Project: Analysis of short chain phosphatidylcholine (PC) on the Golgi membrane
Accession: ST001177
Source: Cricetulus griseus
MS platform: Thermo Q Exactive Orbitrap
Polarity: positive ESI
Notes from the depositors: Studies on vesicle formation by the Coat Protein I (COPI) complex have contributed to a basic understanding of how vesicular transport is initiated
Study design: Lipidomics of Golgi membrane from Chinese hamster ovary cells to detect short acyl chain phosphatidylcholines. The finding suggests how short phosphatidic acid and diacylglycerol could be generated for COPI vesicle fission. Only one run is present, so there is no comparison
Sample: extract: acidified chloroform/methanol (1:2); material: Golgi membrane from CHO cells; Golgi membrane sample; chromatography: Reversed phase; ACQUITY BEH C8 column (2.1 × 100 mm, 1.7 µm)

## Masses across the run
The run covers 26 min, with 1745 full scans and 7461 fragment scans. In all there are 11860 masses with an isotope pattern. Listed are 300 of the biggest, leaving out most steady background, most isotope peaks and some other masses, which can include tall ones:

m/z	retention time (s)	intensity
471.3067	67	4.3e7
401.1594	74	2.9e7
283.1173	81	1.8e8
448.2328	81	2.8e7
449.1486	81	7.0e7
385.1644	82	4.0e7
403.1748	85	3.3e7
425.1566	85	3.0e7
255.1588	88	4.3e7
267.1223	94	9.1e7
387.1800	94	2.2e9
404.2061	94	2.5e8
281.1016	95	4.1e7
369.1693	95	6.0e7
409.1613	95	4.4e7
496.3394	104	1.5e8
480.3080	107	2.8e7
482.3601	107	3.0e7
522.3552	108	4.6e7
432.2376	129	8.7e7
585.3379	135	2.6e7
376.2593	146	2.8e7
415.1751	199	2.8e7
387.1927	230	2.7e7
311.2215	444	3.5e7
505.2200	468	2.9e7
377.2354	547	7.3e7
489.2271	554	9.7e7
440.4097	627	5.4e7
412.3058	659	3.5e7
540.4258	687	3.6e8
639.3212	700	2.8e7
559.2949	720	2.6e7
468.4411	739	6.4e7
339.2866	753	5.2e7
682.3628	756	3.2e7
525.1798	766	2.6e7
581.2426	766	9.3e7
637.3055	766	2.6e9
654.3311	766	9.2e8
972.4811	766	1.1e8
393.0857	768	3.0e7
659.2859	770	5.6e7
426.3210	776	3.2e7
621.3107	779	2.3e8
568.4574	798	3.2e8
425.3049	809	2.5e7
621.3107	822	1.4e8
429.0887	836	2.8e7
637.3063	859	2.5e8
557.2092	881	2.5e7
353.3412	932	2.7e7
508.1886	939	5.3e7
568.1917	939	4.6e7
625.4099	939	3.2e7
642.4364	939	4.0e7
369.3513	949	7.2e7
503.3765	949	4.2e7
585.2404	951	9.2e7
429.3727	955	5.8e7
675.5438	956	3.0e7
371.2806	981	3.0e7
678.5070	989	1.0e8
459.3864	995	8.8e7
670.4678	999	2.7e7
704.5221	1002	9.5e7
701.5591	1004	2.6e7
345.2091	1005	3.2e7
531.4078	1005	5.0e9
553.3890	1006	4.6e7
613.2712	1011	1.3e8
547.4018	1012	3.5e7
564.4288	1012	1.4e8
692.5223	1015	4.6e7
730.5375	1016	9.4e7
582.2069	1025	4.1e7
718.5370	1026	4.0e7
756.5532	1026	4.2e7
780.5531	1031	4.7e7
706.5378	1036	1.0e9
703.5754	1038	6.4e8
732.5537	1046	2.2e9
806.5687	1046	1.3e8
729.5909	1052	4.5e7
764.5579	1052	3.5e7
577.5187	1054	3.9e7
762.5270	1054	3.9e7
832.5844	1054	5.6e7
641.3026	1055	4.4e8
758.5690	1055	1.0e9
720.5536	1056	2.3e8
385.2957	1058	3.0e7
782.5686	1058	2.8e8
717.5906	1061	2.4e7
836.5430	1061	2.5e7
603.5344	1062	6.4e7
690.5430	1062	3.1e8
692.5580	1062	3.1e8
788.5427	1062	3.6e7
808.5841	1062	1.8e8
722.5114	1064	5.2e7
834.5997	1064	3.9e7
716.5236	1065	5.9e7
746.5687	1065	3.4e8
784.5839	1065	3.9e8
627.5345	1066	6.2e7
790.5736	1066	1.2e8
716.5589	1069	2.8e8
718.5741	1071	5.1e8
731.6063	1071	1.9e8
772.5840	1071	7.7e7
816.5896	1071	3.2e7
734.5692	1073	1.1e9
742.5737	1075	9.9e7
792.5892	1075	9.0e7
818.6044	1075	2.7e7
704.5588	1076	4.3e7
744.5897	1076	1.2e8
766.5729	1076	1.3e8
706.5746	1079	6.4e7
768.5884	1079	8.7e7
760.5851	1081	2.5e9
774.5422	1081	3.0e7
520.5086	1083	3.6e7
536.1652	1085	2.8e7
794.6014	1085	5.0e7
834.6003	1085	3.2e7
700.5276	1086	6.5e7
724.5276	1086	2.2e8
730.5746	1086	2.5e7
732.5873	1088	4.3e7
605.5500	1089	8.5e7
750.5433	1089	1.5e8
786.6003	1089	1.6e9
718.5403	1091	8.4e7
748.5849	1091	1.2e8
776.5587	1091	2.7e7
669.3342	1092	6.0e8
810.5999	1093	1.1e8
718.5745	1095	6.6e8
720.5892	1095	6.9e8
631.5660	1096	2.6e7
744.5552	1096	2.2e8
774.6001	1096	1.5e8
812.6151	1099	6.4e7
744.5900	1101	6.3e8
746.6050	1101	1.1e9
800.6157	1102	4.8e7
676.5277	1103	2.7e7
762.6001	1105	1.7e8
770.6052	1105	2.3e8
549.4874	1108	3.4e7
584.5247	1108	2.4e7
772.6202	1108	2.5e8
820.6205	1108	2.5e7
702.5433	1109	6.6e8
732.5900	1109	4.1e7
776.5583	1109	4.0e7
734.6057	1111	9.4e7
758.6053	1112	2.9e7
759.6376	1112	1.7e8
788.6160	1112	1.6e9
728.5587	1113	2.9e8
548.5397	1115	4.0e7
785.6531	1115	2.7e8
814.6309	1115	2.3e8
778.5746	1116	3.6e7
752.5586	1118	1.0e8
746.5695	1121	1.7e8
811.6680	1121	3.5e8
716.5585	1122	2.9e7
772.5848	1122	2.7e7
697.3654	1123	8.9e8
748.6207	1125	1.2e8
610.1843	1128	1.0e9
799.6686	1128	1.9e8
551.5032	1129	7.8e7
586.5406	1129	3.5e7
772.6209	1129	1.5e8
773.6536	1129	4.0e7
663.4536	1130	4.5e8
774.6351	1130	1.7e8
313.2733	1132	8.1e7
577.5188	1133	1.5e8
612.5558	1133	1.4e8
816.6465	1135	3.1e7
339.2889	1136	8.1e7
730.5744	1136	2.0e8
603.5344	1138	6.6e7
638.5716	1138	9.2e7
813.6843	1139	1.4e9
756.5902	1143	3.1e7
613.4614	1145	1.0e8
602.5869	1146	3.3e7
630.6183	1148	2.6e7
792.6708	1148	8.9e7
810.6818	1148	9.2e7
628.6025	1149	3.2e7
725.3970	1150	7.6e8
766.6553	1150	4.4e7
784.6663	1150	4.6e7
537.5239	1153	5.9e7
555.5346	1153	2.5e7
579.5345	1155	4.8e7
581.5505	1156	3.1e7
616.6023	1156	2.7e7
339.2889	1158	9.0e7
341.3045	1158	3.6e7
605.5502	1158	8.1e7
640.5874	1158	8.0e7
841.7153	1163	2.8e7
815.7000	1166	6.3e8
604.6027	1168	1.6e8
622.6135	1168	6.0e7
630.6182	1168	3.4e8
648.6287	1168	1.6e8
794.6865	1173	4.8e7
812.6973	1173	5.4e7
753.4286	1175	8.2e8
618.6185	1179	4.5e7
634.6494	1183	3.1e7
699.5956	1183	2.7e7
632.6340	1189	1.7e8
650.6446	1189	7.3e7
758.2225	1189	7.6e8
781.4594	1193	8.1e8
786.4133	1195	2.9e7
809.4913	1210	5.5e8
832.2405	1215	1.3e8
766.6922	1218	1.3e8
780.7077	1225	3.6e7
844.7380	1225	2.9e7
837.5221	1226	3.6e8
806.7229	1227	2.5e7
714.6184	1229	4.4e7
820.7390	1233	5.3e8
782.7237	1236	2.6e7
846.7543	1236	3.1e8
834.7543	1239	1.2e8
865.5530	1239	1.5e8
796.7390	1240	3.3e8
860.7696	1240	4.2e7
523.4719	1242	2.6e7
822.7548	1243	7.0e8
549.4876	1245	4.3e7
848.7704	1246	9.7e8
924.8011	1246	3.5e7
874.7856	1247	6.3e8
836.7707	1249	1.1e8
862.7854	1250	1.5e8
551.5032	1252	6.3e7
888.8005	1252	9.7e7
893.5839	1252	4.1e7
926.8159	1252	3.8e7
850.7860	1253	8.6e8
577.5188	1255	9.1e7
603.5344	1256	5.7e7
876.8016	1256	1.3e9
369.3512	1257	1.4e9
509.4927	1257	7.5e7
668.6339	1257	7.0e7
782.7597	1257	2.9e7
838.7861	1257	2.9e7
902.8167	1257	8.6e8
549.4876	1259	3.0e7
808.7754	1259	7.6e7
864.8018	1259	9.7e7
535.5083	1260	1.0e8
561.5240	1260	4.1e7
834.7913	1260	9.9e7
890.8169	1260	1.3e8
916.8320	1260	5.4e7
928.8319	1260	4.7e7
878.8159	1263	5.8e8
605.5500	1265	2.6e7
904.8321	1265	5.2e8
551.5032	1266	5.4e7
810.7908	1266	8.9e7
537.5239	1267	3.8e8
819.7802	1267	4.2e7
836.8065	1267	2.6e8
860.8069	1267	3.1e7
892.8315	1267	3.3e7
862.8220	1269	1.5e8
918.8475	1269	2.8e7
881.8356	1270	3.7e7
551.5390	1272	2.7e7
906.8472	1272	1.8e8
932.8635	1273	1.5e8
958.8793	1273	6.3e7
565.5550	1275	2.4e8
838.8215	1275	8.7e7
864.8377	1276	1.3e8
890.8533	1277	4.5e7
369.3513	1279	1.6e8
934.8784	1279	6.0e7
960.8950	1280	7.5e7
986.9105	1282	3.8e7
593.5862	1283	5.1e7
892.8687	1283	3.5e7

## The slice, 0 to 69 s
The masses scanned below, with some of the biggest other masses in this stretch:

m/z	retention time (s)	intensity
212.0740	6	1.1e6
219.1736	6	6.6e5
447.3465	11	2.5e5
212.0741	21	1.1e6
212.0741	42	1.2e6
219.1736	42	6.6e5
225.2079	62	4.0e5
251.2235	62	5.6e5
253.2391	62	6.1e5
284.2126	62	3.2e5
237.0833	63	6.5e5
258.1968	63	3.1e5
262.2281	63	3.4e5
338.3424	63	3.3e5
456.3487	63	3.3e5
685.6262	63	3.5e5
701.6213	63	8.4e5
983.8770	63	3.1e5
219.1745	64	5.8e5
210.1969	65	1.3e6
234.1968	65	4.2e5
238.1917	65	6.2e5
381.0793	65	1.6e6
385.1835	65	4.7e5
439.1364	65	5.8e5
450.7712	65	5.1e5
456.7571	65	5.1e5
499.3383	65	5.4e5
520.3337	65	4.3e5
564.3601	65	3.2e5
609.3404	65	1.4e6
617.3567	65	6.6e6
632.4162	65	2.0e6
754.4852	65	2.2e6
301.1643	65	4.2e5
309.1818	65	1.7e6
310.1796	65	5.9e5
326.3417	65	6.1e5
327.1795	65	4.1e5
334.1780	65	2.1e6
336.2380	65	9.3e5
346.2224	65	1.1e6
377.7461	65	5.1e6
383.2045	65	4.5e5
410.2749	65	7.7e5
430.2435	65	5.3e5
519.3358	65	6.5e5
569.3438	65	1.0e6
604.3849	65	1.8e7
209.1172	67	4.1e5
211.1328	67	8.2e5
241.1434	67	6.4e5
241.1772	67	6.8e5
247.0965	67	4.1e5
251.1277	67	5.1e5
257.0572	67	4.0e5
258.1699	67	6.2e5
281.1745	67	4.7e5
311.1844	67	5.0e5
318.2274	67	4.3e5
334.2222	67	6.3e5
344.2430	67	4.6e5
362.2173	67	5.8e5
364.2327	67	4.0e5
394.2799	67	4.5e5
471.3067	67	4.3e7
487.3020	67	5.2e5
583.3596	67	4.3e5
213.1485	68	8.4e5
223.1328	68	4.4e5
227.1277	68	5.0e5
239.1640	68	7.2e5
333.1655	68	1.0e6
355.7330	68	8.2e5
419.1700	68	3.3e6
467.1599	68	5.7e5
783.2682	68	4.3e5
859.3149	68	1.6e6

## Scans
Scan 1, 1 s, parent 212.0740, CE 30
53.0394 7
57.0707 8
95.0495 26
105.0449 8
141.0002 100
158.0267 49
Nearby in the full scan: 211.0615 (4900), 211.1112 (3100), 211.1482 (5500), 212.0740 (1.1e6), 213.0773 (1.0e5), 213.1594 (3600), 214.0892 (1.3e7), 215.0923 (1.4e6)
Likely formula C10H13NO2S ([M+H]+, ion C10H14NO2S+). (p = 0.78). Class: Benzene and substituted derivatives.
Assigned peaks: 158.0267 C6H8NO2S+ (C4H6 lost) | 141.0002 C6H5O2S+ (C4H9N lost) | 95.0495 C6H7O+ (C4H7NOS lost) | 57.0707 C4H9+ (C6H5NO2S lost) | 53.0394 C4H5+ (C6H9NO2S lost)

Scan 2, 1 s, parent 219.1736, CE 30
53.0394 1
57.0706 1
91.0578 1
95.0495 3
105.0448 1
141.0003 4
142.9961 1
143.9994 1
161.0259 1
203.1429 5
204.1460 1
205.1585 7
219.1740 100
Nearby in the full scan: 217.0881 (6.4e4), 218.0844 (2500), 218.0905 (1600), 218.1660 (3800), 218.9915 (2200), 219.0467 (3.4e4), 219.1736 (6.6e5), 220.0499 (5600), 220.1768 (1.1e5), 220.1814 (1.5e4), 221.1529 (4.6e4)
Tentative composition C15H23O+. (p = 0.69).
Assigned peaks: 219.1740 precursor | 205.1585 C14H21O+ (CH2 lost) | 203.1429 C14H19O+ (CH4 lost) | 95.0495 C6H7O+ (C9H16 lost) | 57.0706 C4H9+ (C11H14O lost) | 53.0394 C4H5+ (C11H18O lost)

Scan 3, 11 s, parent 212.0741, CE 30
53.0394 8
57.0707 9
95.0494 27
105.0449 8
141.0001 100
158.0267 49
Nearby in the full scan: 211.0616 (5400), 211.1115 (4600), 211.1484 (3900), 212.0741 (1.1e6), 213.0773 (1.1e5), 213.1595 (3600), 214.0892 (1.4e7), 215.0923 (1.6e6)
Likely formula C10H13NO2S ([M+H]+, ion C10H14NO2S+). (p = 0.78). Class: Benzene and substituted derivatives.
Assigned peaks: 158.0267 C6H8NO2S+ (C4H6 lost) | 141.0001 C6H5O2S+ (C4H9N lost) | 95.0494 C6H7O+ (C4H7NOS lost) | 57.0707 C4H9+ (C6H5NO2S lost) | 53.0394 C4H5+ (C6H9NO2S lost)

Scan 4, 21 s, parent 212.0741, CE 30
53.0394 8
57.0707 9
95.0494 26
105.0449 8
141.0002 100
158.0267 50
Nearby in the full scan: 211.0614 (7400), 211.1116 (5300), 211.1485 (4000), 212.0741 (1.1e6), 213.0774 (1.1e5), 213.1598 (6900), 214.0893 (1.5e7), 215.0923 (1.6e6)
Likely formula C10H13NO2S ([M+H]+, ion C10H14NO2S+). (p = 0.78). Class: Benzene and substituted derivatives.
Assigned peaks: 158.0267 C6H8NO2S+ (C4H6 lost) | 141.0002 C6H5O2S+ (C4H9N lost) | 95.0494 C6H7O+ (C4H7NOS lost) | 57.0707 C4H9+ (C6H5NO2S lost) | 53.0394 C4H5+ (C6H9NO2S lost)

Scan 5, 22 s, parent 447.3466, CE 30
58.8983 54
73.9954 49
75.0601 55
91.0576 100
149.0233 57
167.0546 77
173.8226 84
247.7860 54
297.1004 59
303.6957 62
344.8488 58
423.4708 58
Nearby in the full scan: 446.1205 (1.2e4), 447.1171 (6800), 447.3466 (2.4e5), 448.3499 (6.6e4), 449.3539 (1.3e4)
Tentative composition C28H47O4+. Much of the strong signal is not assigned to this ion.

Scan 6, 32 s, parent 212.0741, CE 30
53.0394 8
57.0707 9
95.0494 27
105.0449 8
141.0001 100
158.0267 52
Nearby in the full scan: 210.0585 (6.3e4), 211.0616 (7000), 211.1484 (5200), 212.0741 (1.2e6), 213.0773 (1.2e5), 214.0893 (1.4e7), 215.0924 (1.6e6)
Likely formula C10H13NO2S ([M+H]+, ion C10H14NO2S+). (p = 0.78). Class: Benzene and substituted derivatives.
Assigned peaks: 158.0267 C6H8NO2S+ (C4H6 lost) | 141.0001 C6H5O2S+ (C4H9N lost) | 95.0494 C6H7O+ (C4H7NOS lost) | 57.0707 C4H9+ (C6H5NO2S lost) | 53.0394 C4H5+ (C6H9NO2S lost)

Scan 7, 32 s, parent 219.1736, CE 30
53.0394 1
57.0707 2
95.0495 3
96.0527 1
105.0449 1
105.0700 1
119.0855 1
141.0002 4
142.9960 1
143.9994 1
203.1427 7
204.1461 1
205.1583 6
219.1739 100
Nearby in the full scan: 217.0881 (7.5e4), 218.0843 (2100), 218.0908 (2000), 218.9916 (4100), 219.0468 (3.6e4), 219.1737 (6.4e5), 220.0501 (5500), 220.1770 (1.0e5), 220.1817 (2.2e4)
Tentative composition C15H23O+. (p = 0.69).
Assigned peaks: 219.1739 precursor | 205.1583 C14H21O+ (CH2 lost) | 203.1427 C14H19O+ (CH4 lost) | 119.0855 C9H11+ (C6H12O lost) | 105.0700 C8H9+ (C7H14O lost) | 95.0495 C6H7O+ (C9H16 lost) | 57.0707 C4H9+ (C11H14O lost) | 53.0394 C4H5+ (C11H18O lost)

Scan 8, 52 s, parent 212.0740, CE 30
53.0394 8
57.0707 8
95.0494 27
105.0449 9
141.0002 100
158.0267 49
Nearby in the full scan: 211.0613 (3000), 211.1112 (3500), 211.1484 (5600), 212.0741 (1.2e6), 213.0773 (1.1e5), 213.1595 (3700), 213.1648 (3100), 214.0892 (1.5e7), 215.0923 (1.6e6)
Likely formula C10H13NO2S ([M+H]+, ion C10H14NO2S+). (p = 0.78). Class: Benzene and substituted derivatives.
Assigned peaks: 158.0267 C6H8NO2S+ (C4H6 lost) | 141.0002 C6H5O2S+ (C4H9N lost) | 95.0494 C6H7O+ (C4H7NOS lost) | 57.0707 C4H9+ (C6H5NO2S lost) | 53.0394 C4H5+ (C6H9NO2S lost)

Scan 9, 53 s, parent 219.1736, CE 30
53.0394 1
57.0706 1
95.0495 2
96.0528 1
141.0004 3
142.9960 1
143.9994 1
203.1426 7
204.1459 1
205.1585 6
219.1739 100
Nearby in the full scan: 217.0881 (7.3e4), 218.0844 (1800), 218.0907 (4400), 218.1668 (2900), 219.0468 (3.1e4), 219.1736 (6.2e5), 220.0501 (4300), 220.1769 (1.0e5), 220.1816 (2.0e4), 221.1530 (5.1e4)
Tentative composition C15H23O+. (p = 0.69).
Assigned peaks: 219.1739 precursor | 205.1585 C14H21O+ (CH2 lost) | 203.1426 C14H19O+ (CH4 lost) | 95.0495 C6H7O+ (C9H16 lost) | 57.0706 C4H9+ (C11H14O lost) | 53.0394 C4H5+ (C11H18O lost)

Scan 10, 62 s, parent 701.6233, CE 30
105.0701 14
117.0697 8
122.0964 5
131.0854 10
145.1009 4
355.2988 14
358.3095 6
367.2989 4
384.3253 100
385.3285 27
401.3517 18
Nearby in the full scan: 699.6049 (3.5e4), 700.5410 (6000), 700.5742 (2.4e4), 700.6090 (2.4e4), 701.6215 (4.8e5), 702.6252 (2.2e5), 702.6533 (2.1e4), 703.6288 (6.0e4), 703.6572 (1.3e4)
Small ions: 131.0854 C10H11+, 117.0697 C9H9+, 105.0701 C8H9+. No confident formula. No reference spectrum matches.

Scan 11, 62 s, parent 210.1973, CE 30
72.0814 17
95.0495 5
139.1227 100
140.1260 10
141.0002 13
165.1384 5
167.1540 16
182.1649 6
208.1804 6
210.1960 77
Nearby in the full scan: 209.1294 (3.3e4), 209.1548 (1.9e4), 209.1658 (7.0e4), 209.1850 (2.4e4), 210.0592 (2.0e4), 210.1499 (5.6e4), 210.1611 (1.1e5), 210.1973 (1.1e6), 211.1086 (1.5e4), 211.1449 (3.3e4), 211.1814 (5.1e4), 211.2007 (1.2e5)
Composition C12H24N3+; not identified further. (p = 0.98).
Assigned peaks: 210.1960 precursor | 182.1649 C10H20N3+ (C2H4 lost) | 167.1540 C10H19N2+ (C2H5N lost) | 165.1384 C10H17N2+ (C2H7N lost) | 139.1227 C8H15N2+ (C4H9N lost) | 72.0814 C4H10N+ (C8H14N2 lost)

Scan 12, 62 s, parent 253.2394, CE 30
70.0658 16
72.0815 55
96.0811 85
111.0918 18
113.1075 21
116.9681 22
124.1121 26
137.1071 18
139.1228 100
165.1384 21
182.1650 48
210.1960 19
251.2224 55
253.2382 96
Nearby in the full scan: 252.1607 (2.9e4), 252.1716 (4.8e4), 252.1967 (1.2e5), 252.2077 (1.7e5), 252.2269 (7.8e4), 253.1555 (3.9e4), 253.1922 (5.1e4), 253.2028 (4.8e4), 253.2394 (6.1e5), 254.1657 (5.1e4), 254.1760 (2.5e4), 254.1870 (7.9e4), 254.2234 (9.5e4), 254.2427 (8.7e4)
Small ions: 165.1384 C10H17N2+, 139.1228 C8H15N2+, 137.1071 C8H13N2+, 124.1121 C8H14N+, 113.1075 C6H13N2+, 111.0918 C6H11N2+, 96.0811 C6H10N+, 72.0815 C4H10N+, 70.0658 C4H8N+. Possible markers: 70.0658 (proline immonium). No confident formula. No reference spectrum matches.

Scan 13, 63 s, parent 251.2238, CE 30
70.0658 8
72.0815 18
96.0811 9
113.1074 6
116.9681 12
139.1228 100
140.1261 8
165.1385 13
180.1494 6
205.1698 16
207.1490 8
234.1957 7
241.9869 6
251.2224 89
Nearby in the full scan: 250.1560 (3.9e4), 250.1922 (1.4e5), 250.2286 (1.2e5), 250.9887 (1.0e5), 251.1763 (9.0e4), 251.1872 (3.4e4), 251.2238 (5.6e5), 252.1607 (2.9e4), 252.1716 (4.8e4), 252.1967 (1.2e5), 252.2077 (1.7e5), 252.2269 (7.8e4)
Tentative composition C14H27N4+. Another ion of the same compound would help confirm this. (p = 0.68).
Assigned peaks: 251.2224 precursor | 205.1698 C13H21N2+ (CH6N2 lost) | 180.1494 C10H18N3+ (C4H9N lost) | 165.1385 C10H17N2+ (C4H10N2 lost) | 139.1228 C8H15N2+ (C6H12N2 lost) | 113.1074 C6H13N2+ (C8H14N2 lost) | 96.0811 C6H10N+ (C8H17N3 lost) | 72.0815 C4H10N+ (C10H17N3 lost) | 70.0658 C4H8N+ (C10H19N3 lost)

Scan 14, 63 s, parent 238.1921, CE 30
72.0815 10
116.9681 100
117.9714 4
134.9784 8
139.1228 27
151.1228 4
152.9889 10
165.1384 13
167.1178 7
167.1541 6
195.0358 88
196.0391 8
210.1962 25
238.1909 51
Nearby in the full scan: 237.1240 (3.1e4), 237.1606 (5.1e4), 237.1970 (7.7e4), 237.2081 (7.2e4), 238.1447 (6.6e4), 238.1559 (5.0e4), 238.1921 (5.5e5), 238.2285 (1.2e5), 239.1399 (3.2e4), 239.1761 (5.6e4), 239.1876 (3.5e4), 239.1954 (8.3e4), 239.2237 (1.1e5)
Small ions: 167.1541 C10H19N2+, 165.1384 C10H17N2+, 139.1228 C8H15N2+, 72.0815 C4H10N+. No confident formula. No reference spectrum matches.

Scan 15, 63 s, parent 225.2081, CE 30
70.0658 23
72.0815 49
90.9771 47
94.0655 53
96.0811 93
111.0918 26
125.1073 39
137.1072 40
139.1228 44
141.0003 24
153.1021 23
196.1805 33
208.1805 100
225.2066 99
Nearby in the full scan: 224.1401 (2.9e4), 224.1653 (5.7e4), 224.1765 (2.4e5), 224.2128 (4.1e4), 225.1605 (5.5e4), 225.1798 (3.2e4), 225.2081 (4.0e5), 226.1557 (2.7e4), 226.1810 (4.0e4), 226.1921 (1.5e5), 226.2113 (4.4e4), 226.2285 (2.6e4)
Tentative composition C12H25N4+. The call may need more than this one scan. (p = 0.77).
Possible structures for C12H24N4 [M+H]+ (probability): CC1CC2NC(C)NC3NC(C)CC(N1)C23 (0.10) | 5,12-dimethyl-1,4,8,11-tetrazacyclotetradeca-4,11-diene, CC1=NCCNCCC(C)=NCCNCC1 (0.08) | CC1CC2NC(C)CC3NC(C)CC(N1)N32 (0.03) | none of these (0.79)
Assigned peaks: 225.2066 precursor | 208.1805 C12H22N3+ (NH3 lost) | 196.1805 C11H22N3+ (CH3N lost) | 139.1228 C8H15N2+ (C4H10N2 lost) | 137.1072 C8H13N2+ (C4H12N2 lost) | 125.1073 C7H13N2+ (C5H12N2 lost) | 111.0918 C6H11N2+ (C6H14N2 lost) | 96.0811 C6H10N+ (C6H15N3 lost) | 94.0655 C6H8N+ (C6H17N3 lost) | 72.0815 C4H10N+ (C8H15N3 lost) | 70.0658 C4H8N+ (C8H17N3 lost)

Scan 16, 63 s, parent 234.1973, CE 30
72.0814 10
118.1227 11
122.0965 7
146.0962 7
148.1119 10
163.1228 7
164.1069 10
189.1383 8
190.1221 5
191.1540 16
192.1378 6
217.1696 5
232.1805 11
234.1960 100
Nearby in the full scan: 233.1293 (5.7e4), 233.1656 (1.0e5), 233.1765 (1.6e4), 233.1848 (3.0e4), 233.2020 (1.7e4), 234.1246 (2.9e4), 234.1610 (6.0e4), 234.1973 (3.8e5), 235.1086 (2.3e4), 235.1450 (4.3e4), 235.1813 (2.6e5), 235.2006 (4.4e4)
Small ions: 163.1228 C10H15N2+, 148.1119 C10H14N+, 146.0962 C10H12N+, 122.0965 C8H12N+, 72.0814 C4H10N+. No confident formula. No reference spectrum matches.

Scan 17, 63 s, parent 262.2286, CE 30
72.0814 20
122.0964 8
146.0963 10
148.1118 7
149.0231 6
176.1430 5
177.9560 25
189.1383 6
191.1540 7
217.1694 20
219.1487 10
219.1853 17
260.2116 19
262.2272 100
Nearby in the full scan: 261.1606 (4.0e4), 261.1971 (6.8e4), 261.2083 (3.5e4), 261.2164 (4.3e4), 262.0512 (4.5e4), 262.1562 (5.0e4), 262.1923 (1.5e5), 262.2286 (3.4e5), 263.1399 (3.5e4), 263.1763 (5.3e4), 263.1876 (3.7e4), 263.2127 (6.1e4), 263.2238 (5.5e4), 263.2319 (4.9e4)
Small ions: 148.1118 C10H14N+, 146.0963 C10H12N+, 122.0964 C8H12N+, 72.0814 C4H10N+. No confident formula. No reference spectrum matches.

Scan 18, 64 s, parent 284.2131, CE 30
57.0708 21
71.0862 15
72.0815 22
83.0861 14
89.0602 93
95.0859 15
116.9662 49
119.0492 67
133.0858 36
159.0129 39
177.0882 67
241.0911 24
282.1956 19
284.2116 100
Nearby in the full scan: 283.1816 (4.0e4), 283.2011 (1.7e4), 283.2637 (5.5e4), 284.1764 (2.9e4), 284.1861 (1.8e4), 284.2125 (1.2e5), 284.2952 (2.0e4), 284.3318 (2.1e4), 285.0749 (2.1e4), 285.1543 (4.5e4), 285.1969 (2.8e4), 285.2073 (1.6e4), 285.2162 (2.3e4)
Small ions: 95.0859 C7H11+, 83.0861 C6H11+, 72.0815 C4H10N+, 71.0862 C5H11+. No confident formula. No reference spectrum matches. The spectrum may be mixed.

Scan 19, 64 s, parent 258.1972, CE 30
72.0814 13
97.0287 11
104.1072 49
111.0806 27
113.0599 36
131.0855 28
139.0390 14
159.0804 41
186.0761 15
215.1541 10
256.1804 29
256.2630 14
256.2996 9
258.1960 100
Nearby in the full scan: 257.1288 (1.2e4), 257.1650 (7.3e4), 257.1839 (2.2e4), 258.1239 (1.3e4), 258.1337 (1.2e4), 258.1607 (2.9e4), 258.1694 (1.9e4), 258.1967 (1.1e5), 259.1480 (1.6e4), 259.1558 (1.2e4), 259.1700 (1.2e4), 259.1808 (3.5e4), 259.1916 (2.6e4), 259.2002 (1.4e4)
Small ions: 131.0855 C10H11+, 72.0814 C4H10N+. No confident formula. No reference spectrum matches.

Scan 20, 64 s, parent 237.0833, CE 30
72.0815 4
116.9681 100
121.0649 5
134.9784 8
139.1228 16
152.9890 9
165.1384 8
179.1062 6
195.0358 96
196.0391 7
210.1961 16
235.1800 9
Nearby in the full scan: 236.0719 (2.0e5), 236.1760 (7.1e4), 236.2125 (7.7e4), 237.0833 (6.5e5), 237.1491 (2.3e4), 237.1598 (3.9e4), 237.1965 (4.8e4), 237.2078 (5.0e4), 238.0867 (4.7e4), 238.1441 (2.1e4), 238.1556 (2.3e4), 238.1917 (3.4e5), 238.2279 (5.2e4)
Mass differences fit C3H6 to 195.0358. No confident formula. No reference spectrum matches.

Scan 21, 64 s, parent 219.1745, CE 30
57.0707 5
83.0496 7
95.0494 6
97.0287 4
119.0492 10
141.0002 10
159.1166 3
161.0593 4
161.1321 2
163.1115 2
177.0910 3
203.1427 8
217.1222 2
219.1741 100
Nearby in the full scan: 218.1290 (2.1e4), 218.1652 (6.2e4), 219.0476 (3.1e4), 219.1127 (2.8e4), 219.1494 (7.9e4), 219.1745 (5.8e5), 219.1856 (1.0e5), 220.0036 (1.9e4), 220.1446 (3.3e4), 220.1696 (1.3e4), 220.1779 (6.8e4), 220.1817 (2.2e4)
Tentative composition C15H23O+. (p = 0.86).
Assigned peaks: 219.1741 precursor | 203.1427 C14H19O+ (CH4 lost) | 163.1115 C11H15O+ (C4H8 lost) | 161.1321 C12H17+ (C3H6O lost) | 159.1166 C12H15+ (C3H8O lost) | 119.0492 C8H7O+ (C7H16 lost) | 95.0494 C6H7O+ (C9H16 lost) | 83.0496 C5H7O+ (C10H16 lost) | 57.0707 C4H9+ (C11H14O lost)

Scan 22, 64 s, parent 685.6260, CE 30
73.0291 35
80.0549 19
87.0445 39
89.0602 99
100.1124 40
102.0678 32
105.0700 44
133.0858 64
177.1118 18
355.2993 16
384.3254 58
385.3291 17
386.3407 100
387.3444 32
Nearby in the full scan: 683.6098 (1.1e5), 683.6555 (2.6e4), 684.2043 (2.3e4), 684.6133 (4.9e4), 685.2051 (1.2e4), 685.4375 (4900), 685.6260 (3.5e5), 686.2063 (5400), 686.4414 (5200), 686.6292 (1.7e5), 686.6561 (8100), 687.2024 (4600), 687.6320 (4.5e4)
Small ions: 133.0858 C6H13O3+, 105.0700 C8H9+, 100.1124 C6H14N+, 89.0602 C4H9O2+, 87.0445 C4H7O2+, 73.0291 C3H5O2+. Possible markers: 133.0858 (polyethylene glycol unit), 89.0602 (polyethylene glycol unit). No confident formula. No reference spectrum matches.

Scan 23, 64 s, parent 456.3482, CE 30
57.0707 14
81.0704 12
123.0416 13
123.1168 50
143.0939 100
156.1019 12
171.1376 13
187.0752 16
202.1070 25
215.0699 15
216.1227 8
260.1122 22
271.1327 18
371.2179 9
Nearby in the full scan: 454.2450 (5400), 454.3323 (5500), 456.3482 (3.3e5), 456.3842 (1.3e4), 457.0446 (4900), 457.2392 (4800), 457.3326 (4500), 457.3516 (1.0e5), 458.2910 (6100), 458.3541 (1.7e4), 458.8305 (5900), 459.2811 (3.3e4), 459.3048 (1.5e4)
Small ions: 156.1019 C8H14NO2+, 81.0704 C6H9+. Ranked ion formulas (unconfirmed): C29H46NO3+, score 0.38. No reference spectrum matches.

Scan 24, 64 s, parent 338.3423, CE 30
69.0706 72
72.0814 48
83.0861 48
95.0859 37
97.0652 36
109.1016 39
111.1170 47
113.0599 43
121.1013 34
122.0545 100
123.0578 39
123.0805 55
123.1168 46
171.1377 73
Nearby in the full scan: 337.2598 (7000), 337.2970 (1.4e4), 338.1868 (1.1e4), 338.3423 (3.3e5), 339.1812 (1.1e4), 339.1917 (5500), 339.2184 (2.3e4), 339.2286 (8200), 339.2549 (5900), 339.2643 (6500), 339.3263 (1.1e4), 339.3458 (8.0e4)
Tentative composition C22H44NO+. (p = 0.86).
Assigned peaks: 123.0805 C8H11O+ | 121.1013 C9H13+ | 111.1170 C8H15+ | 109.1016 C8H13+ | 97.0652 C6H9O+ | 95.0859 C7H11+ | 83.0861 C6H11+ | 72.0814 C4H10N+ | 69.0706 C5H9+

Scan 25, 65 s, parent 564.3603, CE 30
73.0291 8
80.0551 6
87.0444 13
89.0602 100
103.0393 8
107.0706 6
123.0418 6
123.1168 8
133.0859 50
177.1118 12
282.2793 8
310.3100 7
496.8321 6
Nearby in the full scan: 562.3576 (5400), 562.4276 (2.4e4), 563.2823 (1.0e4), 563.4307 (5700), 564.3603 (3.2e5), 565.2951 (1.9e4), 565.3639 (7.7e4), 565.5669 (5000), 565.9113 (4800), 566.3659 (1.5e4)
dodecaethylene glycol, OCCOCCOCCOCCOCCOCCOCCOCCOCCOCCOCCOCCO; C24H50O13, [M+NH4]+. No standard was run. (p = 0.91). Class: Organooxygen compounds.
Possible structures for C24H50O13 [M+NH4]+ (probability): dodecaethylene glycol, OCCOCCOCCOCCOCCOCCOCCOCCOCCOCCOCCOCCO (0.91) | none of these (0.09)
Assigned peaks: 310.3100 C20H40NO+ | 282.2793 C18H36NO+ | 177.1118 C8H17O4+ | 133.0859 C6H13O3+ | 107.0706 C4H11O3+ | 103.0393 C4H7O3+ | 89.0602 C4H9O2+ | 87.0444 C4H7O2+ | 73.0291 C3H5O2+

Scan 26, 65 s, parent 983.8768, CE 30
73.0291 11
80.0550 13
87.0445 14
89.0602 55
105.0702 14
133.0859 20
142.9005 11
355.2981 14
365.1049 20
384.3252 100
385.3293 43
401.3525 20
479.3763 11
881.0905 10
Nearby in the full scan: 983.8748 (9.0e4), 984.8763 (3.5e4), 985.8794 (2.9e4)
Small ions: 133.0859 C6H13O3+, 105.0702 C8H9+, 89.0602 C4H9O2+, 87.0445 C4H7O2+, 73.0291 C3H5O2+. Possible markers: 133.0859 (polyethylene glycol unit), 89.0602 (polyethylene glycol unit). No confident formula. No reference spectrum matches.

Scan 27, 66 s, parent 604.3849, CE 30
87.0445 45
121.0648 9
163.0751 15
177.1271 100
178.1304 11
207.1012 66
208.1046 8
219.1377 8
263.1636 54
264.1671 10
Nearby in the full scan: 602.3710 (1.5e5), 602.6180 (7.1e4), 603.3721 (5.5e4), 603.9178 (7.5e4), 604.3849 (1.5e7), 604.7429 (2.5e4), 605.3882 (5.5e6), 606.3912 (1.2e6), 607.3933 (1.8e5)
[M+NH4]+ of C34H50O8, probably Cc1cc(CCC(=O)OCCOCCOCCOC(=O)CCc2cc(C)c(O)c(C(C)(C)C)c2)cc(C(C)(C)C)c1O. (p = 0.85). Class: Benzene and substituted derivatives.
Possible structures for C34H50O8 [M+NH4]+ (probability): Cc1cc(CCC(=O)OCCOCCOCCOC(=O)CCc2cc(C)c(O)c(C(C)(C)C)c2)cc(C(C)(C)C)c1O (0.85) | none of these (0.15)
Assigned peaks: 219.1377 C14H19O2+ | 207.1012 C12H15O3+ | 177.1271 C12H17O+ | 163.0751 C10H11O2+ | 121.0648 C8H9O+ | 87.0445 C4H7O2+

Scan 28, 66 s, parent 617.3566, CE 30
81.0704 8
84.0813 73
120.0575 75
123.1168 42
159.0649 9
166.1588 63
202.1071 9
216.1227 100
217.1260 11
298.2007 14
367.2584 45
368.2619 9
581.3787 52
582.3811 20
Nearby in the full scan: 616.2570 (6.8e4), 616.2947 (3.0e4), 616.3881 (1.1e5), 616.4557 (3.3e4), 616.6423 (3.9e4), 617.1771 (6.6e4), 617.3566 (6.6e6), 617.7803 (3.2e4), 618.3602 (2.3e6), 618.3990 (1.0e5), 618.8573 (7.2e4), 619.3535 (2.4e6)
Small ions: 166.1588 C11H20N+, 84.0813 C5H10N+, 81.0704 C6H9+. Possible markers: 84.0813 (lysine or pipecolate immonium). No confident formula. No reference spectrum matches.

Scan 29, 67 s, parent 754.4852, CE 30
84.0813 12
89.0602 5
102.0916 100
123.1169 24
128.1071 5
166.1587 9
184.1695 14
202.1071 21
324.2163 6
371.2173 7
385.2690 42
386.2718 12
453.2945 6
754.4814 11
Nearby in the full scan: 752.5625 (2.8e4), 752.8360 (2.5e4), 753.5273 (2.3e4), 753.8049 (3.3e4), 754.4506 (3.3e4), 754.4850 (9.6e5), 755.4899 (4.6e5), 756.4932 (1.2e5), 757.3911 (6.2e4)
Small ions: 166.1587 C11H20N+, 102.0916 C5H12NO+, 89.0602 C4H9O2+, 84.0813 C5H10N+. No confident formula. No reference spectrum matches.

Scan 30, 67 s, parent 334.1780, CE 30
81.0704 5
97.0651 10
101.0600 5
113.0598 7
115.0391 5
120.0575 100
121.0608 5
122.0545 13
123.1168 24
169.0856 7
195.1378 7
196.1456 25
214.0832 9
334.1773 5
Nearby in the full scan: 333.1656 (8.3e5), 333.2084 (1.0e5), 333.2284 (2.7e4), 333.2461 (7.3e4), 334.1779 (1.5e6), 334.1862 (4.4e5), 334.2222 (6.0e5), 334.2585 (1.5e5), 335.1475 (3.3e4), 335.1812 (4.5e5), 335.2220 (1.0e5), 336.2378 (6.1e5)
Small ions: 113.0598 C6H9O2+, 101.0600 C5H9O2+, 97.0651 C6H9O+. Ranked ion formulas (unconfirmed): C15H29NO5P+, score 0.38; C16H29ClNO4+, score 0.31. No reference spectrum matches.

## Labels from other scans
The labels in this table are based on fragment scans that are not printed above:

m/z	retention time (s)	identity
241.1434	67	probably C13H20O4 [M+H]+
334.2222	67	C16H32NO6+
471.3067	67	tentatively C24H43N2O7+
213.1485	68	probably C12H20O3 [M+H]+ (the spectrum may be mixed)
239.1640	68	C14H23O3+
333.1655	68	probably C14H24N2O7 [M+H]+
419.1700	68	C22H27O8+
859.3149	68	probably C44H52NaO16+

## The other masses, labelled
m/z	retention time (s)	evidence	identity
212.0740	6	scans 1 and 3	probably C10H13NO2S [M+H]+
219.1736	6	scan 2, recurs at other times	tentatively C15H23O+ (perhaps background, or a peak's tail)
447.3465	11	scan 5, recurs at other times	tentatively C28H47O4+ (the spectrum may be mixed) (perhaps background, or a peak's tail)
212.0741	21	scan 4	probably C10H13NO2S [M+H]+
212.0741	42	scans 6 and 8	probably C10H13NO2S [M+H]+
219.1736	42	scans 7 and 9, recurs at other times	tentatively C15H23O+ (perhaps background, or a peak's tail)
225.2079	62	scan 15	tentatively C12H25N4+
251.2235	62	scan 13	tentatively C14H27N4+
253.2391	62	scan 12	not assigned
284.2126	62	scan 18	not assigned
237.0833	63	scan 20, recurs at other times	not assigned (perhaps background, or a peak's tail)
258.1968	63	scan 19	not assigned
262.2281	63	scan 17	not assigned
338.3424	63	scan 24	tentatively C22H44NO+
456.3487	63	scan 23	not assigned
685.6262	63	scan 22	not assigned
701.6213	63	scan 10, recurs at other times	not assigned (perhaps background, or a peak's tail)
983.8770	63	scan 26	not assigned
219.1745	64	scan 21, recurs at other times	tentatively C15H23O+ (perhaps background, or a peak's tail)
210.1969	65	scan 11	C12H24N3+
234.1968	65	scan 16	not assigned
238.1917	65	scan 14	not assigned
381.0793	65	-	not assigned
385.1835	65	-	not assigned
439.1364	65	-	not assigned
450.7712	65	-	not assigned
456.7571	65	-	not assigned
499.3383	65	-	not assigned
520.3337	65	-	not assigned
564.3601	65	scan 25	dodecaethylene glycol, C24H50O13 [M+NH4]+, usually a lab contaminant
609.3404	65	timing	probably [M+Na]+ of the molecule that gives 604.3849 (C34H50O8), usually a lab contaminant
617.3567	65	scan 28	not assigned
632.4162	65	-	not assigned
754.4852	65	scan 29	not assigned
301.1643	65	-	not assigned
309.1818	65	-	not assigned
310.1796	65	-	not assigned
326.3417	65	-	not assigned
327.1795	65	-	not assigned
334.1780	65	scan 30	not assigned
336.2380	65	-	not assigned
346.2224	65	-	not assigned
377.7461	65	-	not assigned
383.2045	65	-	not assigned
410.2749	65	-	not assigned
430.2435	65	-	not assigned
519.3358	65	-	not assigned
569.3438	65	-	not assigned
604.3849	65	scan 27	likely Cc1cc(CCC(=O)OCCOCCOCCOC(=O)CCc2cc(C)c(O)c(C(C)(C)C)c2)cc(C(C)(C)C)c1O, C34H50O8 [M+NH4]+, usually a lab contaminant
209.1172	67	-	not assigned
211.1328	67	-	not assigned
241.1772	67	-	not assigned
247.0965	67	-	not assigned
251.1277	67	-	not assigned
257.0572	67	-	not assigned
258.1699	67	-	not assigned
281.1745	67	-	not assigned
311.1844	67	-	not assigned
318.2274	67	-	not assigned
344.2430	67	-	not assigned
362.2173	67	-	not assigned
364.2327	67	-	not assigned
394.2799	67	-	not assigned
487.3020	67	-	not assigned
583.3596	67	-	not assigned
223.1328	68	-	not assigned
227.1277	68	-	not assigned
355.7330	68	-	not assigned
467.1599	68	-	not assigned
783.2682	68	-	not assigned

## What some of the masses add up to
- At 65 s, 2 masses probably come from one molecule, likely Cc1cc(CCC(=O)OCCOCCOCCOC(=O)CCc2cc(C)c(O)c(C(C)(C)C)c2)cc(C(C)(C)C)c1O (C34H50O8), usually a lab contaminant: 604.3849 [M+NH4]+ and 609.3404 [M+Na]+.